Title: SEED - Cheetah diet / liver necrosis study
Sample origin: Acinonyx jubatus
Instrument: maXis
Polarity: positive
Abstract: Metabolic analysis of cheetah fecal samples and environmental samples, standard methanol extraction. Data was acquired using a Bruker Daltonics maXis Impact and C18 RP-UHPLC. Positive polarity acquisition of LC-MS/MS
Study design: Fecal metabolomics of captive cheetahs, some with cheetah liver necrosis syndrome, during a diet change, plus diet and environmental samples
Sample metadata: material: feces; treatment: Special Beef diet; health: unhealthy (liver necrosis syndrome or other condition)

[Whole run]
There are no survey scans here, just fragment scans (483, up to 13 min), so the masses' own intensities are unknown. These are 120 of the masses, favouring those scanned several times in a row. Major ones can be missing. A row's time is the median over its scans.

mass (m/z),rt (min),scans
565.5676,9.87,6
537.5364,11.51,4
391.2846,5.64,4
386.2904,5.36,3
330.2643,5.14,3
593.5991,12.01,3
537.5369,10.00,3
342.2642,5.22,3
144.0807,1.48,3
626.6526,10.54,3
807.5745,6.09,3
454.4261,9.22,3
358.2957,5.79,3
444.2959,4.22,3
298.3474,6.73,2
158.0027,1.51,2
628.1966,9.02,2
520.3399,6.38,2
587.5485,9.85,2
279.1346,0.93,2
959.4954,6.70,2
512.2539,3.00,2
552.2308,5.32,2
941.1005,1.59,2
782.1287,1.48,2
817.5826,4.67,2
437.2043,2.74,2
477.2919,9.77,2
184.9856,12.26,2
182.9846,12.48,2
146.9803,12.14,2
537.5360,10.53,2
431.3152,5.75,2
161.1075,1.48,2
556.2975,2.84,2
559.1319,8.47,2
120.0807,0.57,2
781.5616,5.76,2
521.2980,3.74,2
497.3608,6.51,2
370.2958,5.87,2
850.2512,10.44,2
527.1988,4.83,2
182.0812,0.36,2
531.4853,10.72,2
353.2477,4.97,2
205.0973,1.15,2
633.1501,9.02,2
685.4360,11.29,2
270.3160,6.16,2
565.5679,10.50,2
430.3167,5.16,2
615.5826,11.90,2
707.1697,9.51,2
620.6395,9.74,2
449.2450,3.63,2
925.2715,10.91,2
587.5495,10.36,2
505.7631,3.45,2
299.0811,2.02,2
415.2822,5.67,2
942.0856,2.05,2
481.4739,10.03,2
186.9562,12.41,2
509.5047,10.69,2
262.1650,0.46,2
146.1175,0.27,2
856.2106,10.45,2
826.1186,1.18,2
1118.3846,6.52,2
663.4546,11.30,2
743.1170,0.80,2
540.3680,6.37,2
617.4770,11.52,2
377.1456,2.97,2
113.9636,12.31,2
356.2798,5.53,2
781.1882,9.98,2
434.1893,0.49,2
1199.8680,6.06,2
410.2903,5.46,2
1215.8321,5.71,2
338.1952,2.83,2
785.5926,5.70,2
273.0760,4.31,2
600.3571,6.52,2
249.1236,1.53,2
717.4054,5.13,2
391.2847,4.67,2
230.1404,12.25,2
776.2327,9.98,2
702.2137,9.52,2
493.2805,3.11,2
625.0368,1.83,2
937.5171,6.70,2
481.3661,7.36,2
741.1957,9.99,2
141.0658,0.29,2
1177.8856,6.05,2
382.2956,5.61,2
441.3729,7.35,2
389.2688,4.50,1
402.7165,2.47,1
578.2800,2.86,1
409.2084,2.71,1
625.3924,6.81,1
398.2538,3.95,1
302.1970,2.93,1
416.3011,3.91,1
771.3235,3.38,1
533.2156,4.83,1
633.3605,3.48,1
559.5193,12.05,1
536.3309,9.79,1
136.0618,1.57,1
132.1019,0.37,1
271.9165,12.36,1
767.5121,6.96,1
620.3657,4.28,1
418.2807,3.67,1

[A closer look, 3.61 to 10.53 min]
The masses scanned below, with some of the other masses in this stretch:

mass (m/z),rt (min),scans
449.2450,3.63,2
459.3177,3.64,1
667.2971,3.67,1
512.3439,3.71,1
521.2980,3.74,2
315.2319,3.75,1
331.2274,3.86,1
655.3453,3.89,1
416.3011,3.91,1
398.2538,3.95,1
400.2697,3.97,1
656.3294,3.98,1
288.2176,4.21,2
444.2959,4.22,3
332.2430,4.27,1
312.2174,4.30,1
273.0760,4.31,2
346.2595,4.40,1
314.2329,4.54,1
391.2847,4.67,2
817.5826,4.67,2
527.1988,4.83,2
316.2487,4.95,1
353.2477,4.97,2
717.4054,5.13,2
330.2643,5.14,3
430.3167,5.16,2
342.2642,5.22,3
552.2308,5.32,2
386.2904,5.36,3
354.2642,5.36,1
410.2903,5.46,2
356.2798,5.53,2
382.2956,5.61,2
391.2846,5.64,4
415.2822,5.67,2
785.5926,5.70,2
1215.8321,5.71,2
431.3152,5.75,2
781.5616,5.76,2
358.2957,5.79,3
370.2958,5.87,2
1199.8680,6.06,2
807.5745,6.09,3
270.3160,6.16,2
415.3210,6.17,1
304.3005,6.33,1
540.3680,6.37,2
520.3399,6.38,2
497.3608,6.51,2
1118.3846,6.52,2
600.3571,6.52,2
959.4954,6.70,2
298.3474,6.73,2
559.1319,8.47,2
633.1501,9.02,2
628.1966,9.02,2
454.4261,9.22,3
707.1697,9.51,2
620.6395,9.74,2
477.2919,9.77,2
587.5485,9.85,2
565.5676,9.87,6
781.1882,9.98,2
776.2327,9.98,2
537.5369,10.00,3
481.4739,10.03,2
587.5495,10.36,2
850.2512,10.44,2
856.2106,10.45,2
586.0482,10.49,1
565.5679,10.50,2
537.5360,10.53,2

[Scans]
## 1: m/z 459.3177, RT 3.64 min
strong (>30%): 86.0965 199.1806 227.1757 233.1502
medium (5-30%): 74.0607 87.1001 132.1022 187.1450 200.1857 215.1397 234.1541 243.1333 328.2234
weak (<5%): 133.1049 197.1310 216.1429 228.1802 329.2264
C22H43N4O6+; most likely C22H42N4O6 as [M+H]+. No structure assigned. Class: Polypeptides.
Annotated peaks:
  74.0607 C3H8NO+
  86.0965 C5H12N+
  132.1022 C6H14NO2+
  187.1450 C9H19N2O2+
  199.1806 C11H23N2O+
  215.1397 C10H19N2O3+
  227.1757 C12H23N2O2+
  233.1502 C10H21N2O4+
  243.1333 C11H19N2O4+
  328.2234 C16H30N3O4+

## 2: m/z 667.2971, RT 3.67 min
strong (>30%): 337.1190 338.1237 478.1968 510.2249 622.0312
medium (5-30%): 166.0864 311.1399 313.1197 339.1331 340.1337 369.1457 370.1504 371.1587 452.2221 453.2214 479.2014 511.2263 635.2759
C34H43N4O10+; most likely C34H42N4O10 as [M+H]+. No structure assigned. Class: Tetrapyrroles and derivatives.
Annotated peaks:
  166.0864 C9H12NO2+
  311.1399 C18H19N2O3+
  337.1190 C19H17N2O4+
  338.1237 C16H20NO7+
  339.1331 C19H19N2O4+
  369.1457 C20H21N2O5+
  370.1504 C17H24NO8+
  452.2221 C30H30NO3+
  478.1968 C26H28N3O6+
Possible structures for C34H42N4O10 [M+H]+ (probability):
  0.16 COC(=O)C1C(=O)c2c([nH]c(CC3NC(=O)C(C)=C3CCO)c2C)C1c1[nH]c(CC2NC(=O)C(C(O)CO)=C2C)c(C)c1CCC(=O)O (in silico)
  0.84 not listed

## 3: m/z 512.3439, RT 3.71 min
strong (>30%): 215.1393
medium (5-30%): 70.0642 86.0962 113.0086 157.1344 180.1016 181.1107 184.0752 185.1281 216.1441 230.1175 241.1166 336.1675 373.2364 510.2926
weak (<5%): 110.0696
C25H46N5O6+; most likely C25H45N5O6 as [M+H]+. No structure assigned. Class: Polypeptides.
Annotated peaks:
  70.0642 C4H8N+
  86.0962 C5H12N+
  157.1344 C8H17N2O+
  180.1016 C10H14NO2+
  184.0752 C12H10NO+
  185.1281 C9H17N2O2+
  215.1393 C10H19N2O3+
  230.1175 C14H16NO2+

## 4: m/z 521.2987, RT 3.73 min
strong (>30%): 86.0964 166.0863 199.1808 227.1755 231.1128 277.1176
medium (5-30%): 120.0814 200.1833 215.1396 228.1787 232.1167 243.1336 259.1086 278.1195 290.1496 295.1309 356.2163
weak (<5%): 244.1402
C26H41N4O7+; most likely C26H40N4O7 as [M+H]+. No structure assigned.
Annotated peaks:
  86.0964 C5H12N+
  120.0814 C8H10N+
  166.0863 C9H12NO2+
  199.1808 C11H23N2O+
  215.1396 C10H19N2O3+
  227.1755 C12H23N2O2+
  231.1128 C13H15N2O2+
  243.1336 C11H19N2O4+
  259.1086 C14H15N2O3+
  277.1176 C14H17N2O4+
  290.1496 C15H20N3O3+
Possible structures for C26H40N4O7 [M+H]+ (probability):
  0.11 CCC(C)C(N)C(=O)NC(C(=O)NC(CCC(=O)O)C(=O)NC(Cc1ccccc1)C(=O)O)C(C)CC (in silico)
  0.04 CCC(C)C(N)C(=O)NC(CC(C)C)C(=O)NC(CCC(=O)O)C(=O)NC(Cc1ccccc1)C(=O)O (in silico)
  0.04 CCC(C)C(NC(=O)C(N)CC(C)C)C(=O)NC(CCC(=O)O)C(=O)NC(Cc1ccccc1)C(=O)O (in silico)
  0.81 not listed

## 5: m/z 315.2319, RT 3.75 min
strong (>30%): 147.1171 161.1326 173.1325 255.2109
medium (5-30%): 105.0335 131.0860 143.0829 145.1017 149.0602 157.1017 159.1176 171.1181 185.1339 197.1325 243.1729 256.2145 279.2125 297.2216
Composition C21H31O2+; not identified further.
Annotated peaks:
  105.0335 C7H5O+
  131.0860 C10H11+
  145.1017 C11H13+
  147.1171 C11H15+
  149.0602 C9H9O2+
  157.1017 C12H13+
  159.1176 C12H15+
  161.1326 C12H17+
  173.1325 C13H17+
  197.1325 C15H17+
  255.2109 C19H27+ loss of C2H4O2
  297.2216 C21H29O+ loss of H2O

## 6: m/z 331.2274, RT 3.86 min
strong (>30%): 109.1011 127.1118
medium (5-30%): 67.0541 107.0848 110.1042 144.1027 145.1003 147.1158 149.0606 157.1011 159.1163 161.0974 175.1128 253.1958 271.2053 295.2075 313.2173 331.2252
Composition C21H31O3+; not identified further.
Annotated peaks:
  67.0541 C5H7+
  107.0848 C8H11+
  109.1011 C8H13+
  127.1118 C8H15O+
  145.1003 C11H13+
  149.0606 C9H9O2+
  157.1011 C12H13+
  159.1163 C12H15+
  253.1958 C19H25+ loss of C2H6O3
  271.2053 C19H27O+ loss of C2H4O2
  313.2173 C21H29O2+ loss of H2O
  331.2252 precursor
Possible structures for C21H30O3 [M+H]+ (probability):
  0.11 Dehydroepiandrosterone acetate, CC(=O)OC1CCC2(C)C(=CCC3C4CCC(=O)C4(C)CCC32)C1
  0.09 16,17-Epoxypregnenolone, CC(=O)C12OC1CC1C3CC=C4CC(O)CCC4(C)C3CCC12C
  0.03 CC(=O)OC1=CCC2C3CC=C4CC(O)CCC4(C)C3CCC12C
  0.77 not listed

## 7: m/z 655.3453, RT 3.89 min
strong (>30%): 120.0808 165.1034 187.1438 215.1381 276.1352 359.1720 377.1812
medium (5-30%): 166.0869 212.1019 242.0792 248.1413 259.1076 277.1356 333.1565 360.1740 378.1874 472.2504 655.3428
C33H47N6O8+; most likely C33H46N6O8 as [M+H]+. No structure assigned.
Annotated peaks:
  120.0808 C8H10N+
  166.0869 C9H12NO2+
  187.1438 C9H19N2O2+
  212.1019 C7H12N6O2+•
  215.1381 C10H19N2O3+
  259.1076 C14H15N2O3+
  276.1352 C14H18N3O3+
  333.1565 C16H21N4O4+
  359.1720 C18H23N4O4+
  377.1812 C18H25N4O5+
  655.3428 precursor
Possible structures for C33H46N6O8 [M+H]+ (probability):
  0.13 CCC(C)C(NC(=O)C(NC(=O)C(CCC(N)=O)NC(=O)C(N)Cc1ccccc1)C(C)O)C(=O)NC(Cc1ccccc1)C(=O)O (in silico)
  0.08 CC(C)CC(NC(=O)C(NC(=O)C(CCC(N)=O)NC(=O)C(N)Cc1ccccc1)C(C)O)C(=O)NC(Cc1ccccc1)C(=O)O (in silico)
  0.79 not listed

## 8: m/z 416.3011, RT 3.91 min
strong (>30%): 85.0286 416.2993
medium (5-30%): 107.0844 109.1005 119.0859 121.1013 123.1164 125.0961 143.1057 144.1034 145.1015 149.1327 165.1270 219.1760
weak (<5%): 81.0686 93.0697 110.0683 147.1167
Level 3: CAR 15:1;O2 | C22H41NO6 | [M+H]+.
Annotated peaks:
  85.0286 C4H5O2+
  93.0697 C7H9+
  109.1005 C8H13+
  119.0859 C9H11+
  121.1013 C9H13+
  123.1164 C9H15+
  125.0961 C8H13O+
  143.1057 C8H15O2+
  145.1015 C11H13+
  147.1167 C11H15+
  149.1327 C11H17+
  165.1270 C11H17O+
  416.2993 precursor

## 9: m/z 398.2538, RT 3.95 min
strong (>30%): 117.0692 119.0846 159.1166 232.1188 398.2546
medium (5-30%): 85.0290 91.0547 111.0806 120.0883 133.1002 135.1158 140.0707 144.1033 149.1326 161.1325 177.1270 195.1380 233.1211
CAR 14:3;O2, C21H35NO6, [M+H]+; acylcarnitine by its class-specific fragments. The places of the oxygens and of any double bond are not determined.
Annotated peaks:
  85.0290 C4H5O2+
  91.0547 C7H7+
  111.0806 C7H11O+
  117.0692 C9H9+
  119.0846 C9H11+
  133.1002 C10H13+
  140.0707 C7H10NO2+
  149.1326 C11H17+
  159.1166 C12H15+
  161.1325 C12H17+
  177.1270 C12H17O+
  195.1380 C12H19O2+
  232.1188 C10H18NO5+
  398.2546 precursor

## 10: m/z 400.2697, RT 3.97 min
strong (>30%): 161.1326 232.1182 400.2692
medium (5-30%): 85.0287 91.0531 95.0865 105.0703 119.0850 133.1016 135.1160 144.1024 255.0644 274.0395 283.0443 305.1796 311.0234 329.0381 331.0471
acylcarnitine; CAR 14:2;O2; C21H37NO6; [M+H]+. The places of the oxygens and of any double bond are not determined.
Annotated peaks:
  85.0287 C4H5O2+
  95.0865 C7H11+
  105.0703 C8H9+
  119.0850 C9H11+
  133.1016 C10H13+
  135.1160 C10H15+
  144.1024 C7H14NO2+
  161.1326 C12H17+
  232.1182 C10H18NO5+
  400.2692 precursor

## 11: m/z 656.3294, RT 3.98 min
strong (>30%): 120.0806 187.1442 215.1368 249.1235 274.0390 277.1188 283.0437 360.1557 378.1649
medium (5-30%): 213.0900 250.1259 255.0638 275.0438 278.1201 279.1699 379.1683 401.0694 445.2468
C33H46N5O9+; most likely C33H45N5O9 as [M+H]+. No structure assigned.
Annotated peaks:
  120.0806 C8H10N+
  187.1442 C9H19N2O2+
  249.1235 C13H17N2O3+
  255.0638 C13H9N3O3+•
  277.1188 C14H17N2O4+
  279.1699 C15H23N2O3+
  283.0437 C10H9N3O7+•
  360.1557 C18H22N3O5+
  378.1649 C18H24N3O6+
Possible structures for C33H45N5O9 [M+H]+ (probability):
  0.17 CCC(C)C(NC(=O)C(NC(=O)C(CCC(=O)O)NC(=O)C(N)Cc1ccccc1)C(C)O)C(=O)NC(Cc1ccccc1)C(=O)O (in silico)
  0.83 not listed

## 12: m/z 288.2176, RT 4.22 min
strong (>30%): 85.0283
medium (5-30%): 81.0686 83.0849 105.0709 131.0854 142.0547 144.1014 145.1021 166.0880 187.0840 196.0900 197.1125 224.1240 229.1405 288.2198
Composition C15H30NO4+; not identified further.
Annotated peaks:
  83.0849 C6H11+
  85.0283 C4H5O2+
  105.0709 C8H9+
  131.0854 C10H11+
  144.1014 C7H14NO2+
  288.2198 precursor

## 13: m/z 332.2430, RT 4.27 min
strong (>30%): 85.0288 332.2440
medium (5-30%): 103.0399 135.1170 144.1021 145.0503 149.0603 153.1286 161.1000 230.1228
Level 3: CAR 10:0;O | C17H33NO5 | [M+H]+. The places of the oxygens and of any double bond are not determined.
Annotated peaks:
  85.0288 C4H5O2+
  103.0399 C4H7O3+
  135.1170 C10H15+
  144.1021 C7H14NO2+
  145.0503 C6H9O4+
  149.0603 C9H9O2+
  332.2440 precursor

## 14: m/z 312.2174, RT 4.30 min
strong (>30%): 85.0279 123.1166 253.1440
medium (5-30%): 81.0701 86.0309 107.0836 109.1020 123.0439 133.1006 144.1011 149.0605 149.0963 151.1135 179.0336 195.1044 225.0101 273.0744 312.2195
Fragments are those of a acylcarnitine. Mass fits CAR 10:2, C17H29NO4, as [M+H]+.
Annotated peaks:
  81.0701 C6H9+
  85.0279 C4H5O2+
  109.1020 C8H13+
  123.0439 C7H7O2+
  123.1166 C9H15+
  133.1006 C10H13+
  144.1011 C7H14NO2+
  149.0605 C9H9O2+
  149.0963 C10H13O+
  253.1440 C14H21O4+ loss of C3H9N
  312.2195 precursor

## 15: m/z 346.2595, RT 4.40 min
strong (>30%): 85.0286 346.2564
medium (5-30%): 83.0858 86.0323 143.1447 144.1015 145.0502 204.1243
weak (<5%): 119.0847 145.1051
acylcarnitine; CAR 11:0;O; C18H35NO5; [M+H]+. Only the carbons, unsaturation and extra oxygens of the chain are known.
Annotated peaks:
  83.0858 C6H11+
  85.0286 C4H5O2+
  144.1015 C7H14NO2+
  145.0502 C6H9O4+
  346.2564 precursor

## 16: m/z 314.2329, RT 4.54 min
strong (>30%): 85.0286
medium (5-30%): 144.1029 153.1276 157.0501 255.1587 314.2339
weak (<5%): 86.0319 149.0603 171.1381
CAR 10:1, C17H31NO4, [M+H]+; acylcarnitine by its class-specific fragments. The chain is known only by its carbons and double bonds.
Annotated peaks:
  85.0286 C4H5O2+
  153.1276 C10H17O+
  157.0501 C7H9O4+
  255.1587 C14H23O4+ loss of C3H9N
  314.2339 precursor

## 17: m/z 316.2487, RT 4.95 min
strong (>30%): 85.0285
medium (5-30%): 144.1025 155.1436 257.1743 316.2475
[M+H]+ of CAR 10:0, C17H33NO4 (rule-based lipid annotation).
Annotated peaks:
  85.0285 C4H5O2+
  144.1025 C7H14NO2+
  155.1436 C10H19O+
  257.1743 C14H25O4+ loss of C3H9N
  316.2475 precursor

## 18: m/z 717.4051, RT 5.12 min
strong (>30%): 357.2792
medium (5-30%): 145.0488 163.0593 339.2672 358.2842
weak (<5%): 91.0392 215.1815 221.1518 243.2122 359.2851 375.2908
Composition C36H61O14+; not identified further. Class: Steroids and steroid derivatives.
Annotated peaks:
  145.0488 C6H9O4+
  163.0593 C6H11O5+
  339.2672 C24H35O+
  357.2792 C24H37O2+

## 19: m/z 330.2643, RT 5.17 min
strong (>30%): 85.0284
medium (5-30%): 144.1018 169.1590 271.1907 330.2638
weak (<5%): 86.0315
Lipid: CAR 11:0 (C18H35NO4, [M+H]+).
Annotated peaks:
  85.0284 C4H5O2+
  144.1018 C7H14NO2+
  169.1590 C11H21O+
  271.1907 C15H27O4+ loss of C3H9N
  330.2638 precursor

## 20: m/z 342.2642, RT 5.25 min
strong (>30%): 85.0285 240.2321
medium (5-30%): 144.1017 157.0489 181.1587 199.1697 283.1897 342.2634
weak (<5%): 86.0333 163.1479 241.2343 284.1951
Lipid: CAR 12:1 (C19H35NO4, [M+H]+). The chain is known only by its carbons and double bonds.
Annotated peaks:
  85.0285 C4H5O2+
  144.1017 C7H14NO2+
  157.0489 C7H9O4+
  181.1587 C12H21O+
  199.1697 C12H23O2+
  240.2321 C15H30NO+
  283.1897 C16H27O4+ loss of C3H9N
  342.2634 precursor

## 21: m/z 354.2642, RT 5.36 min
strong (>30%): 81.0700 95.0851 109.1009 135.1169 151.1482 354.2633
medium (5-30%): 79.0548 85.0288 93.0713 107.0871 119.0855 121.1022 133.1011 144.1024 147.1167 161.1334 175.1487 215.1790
Composition C20H36NO4+; not identified further.
Annotated peaks:
  79.0548 C6H7+
  81.0700 C6H9+
  85.0288 C4H5O2+
  95.0851 C7H11+
  109.1009 C8H13+
  119.0855 C9H11+
  133.1011 C10H13+
  135.1169 C10H15+
  144.1024 C7H14NO2+
  147.1167 C11H15+
  151.1482 C11H19+
  161.1334 C12H17+
  175.1487 C13H19+
  354.2633 precursor

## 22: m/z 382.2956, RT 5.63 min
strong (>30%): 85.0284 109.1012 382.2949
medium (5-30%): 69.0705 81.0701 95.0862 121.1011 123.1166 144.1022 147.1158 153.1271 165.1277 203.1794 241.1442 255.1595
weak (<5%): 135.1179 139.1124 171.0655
Composition C22H40NO4+; not identified further.
Annotated peaks:
  69.0705 C5H9+
  81.0701 C6H9+
  85.0284 C4H5O2+
  95.0862 C7H11+
  109.1012 C8H13+
  121.1011 C9H13+
  123.1166 C9H15+
  139.1124 C9H15O+
  144.1022 C7H14NO2+
  153.1271 C10H17O+
  165.1277 C11H17O+
  171.0655 C8H11O4+
  203.1794 C15H23+
  241.1442 C13H21O4+
  255.1595 C14H23O4+
  382.2949 precursor

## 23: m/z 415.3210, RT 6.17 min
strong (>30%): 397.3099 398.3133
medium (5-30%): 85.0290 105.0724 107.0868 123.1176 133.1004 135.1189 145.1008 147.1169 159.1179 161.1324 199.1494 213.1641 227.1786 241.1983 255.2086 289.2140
Tentative composition C27H43O3+. May be an in-source fragment.
Annotated peaks:
  85.0290 C4H5O2+
  123.1176 C9H15+
  133.1004 C10H13+
  145.1008 C11H13+
  147.1169 C11H15+
  161.1324 C12H17+
  213.1641 C16H21+
  227.1786 C17H23+
  397.3099 C27H41O2+ loss of H2O

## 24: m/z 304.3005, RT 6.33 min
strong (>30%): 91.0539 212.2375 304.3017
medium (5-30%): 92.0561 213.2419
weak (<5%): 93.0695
[M]+ of C21H38N: Benzododecinium, CCCCCCCCCCCC[N+](C)(C)Cc1ccccc1, or an isomer much like it.
Annotated peaks:
  91.0539 C7H7+
  212.2375 C14H30N+ loss of C7H8
  304.3017 precursor

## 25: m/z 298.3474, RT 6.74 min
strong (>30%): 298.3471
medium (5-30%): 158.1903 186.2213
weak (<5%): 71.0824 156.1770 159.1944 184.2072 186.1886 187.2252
Composition C20H44N+; not identified further.
Annotated peaks:
  158.1903 C10H24N+
  186.2213 C12H28N+
  298.3471 precursor

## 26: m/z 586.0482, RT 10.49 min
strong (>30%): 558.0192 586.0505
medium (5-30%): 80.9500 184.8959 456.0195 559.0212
Best formula C20H18BrF2N7O7 as [M+H]+; not identified further.
Annotated peaks:
  456.0195 C17H16BrFN3O6+
  558.0192 C18H15BrF2N7O7+ loss of C2H4
  586.0505 precursor

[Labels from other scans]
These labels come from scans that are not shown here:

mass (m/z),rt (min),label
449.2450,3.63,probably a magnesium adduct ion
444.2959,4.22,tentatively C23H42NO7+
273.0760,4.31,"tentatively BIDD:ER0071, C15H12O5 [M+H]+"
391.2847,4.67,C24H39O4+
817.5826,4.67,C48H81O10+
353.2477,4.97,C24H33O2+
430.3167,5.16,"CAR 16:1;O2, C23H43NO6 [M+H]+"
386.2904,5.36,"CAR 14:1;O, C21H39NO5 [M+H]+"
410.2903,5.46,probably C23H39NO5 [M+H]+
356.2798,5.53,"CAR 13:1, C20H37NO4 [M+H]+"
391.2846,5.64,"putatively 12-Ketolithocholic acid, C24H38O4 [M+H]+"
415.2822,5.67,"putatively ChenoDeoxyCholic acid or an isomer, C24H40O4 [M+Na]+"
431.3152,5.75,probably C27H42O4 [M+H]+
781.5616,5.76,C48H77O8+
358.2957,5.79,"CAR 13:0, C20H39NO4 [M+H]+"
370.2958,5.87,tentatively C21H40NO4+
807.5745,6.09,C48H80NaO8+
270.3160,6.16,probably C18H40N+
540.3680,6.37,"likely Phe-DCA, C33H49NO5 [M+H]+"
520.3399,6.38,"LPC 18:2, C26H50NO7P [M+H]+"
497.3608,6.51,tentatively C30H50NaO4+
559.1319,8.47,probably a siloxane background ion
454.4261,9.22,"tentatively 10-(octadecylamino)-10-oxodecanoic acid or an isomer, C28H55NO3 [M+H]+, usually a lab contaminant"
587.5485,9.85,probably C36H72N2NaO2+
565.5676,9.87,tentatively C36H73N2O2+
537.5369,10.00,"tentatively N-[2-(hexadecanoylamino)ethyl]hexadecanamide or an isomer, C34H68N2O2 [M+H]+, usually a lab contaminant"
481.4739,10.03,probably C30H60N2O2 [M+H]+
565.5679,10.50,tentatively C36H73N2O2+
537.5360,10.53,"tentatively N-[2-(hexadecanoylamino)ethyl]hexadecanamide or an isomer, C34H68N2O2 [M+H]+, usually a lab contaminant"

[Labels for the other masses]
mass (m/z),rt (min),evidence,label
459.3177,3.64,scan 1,probably C22H42N4O6 [M+H]+
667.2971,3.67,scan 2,probably C34H42N4O10 [M+H]+
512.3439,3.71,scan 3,probably C25H45N5O6 [M+H]+
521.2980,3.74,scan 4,probably C26H40N4O7 [M+H]+
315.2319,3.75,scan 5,C21H31O2+
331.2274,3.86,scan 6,C21H31O3+
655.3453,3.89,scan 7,probably C33H46N6O8 [M+H]+
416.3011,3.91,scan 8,"CAR 15:1;O2, C22H41NO6 [M+H]+"
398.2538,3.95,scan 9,"CAR 14:3;O2, C21H35NO6 [M+H]+"
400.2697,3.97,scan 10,"CAR 14:2;O2, C21H37NO6 [M+H]+"
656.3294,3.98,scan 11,probably C33H45N5O9 [M+H]+
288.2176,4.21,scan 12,C15H30NO4+
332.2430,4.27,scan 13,"CAR 10:0;O, C17H33NO5 [M+H]+"
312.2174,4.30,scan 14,"CAR 10:2, C17H29NO4 [M+H]+"
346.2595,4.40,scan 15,"CAR 11:0;O, C18H35NO5 [M+H]+"
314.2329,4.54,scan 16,"CAR 10:1, C17H31NO4 [M+H]+"
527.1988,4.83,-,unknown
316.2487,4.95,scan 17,"CAR 10:0, C17H33NO4 [M+H]+"
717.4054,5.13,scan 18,C36H61O14+
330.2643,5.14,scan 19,"CAR 11:0, C18H35NO4 [M+H]+"
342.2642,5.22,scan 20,"CAR 12:1, C19H35NO4 [M+H]+"
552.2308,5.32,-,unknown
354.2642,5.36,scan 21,C20H36NO4+
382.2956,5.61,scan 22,C22H40NO4+
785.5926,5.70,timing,probably [2M+H]+ of the molecule that gives 415.2822 (putatively ChenoDeoxyCholic acid or an isomer)
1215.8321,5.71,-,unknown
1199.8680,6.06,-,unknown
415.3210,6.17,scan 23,tentatively C27H43O3+
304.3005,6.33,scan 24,"Benzododecinium or an isomer, C21H38N [M]+, usually a lab contaminant"
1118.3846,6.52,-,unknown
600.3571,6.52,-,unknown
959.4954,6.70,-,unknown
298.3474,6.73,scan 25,C20H44N+
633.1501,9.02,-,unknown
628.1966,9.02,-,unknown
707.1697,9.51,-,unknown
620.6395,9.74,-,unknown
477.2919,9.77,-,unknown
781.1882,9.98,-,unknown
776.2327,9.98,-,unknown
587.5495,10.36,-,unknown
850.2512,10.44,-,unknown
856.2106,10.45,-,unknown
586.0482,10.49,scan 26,probably C20H18BrF2N7O7 [M+H]+

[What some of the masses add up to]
- At 5.67 min, 2 masses probably come from one molecule, putatively ChenoDeoxyCholic acid or an isomer (C24H40O4): 415.2822 [M+Na]+ and 785.5926 [2M+H]+.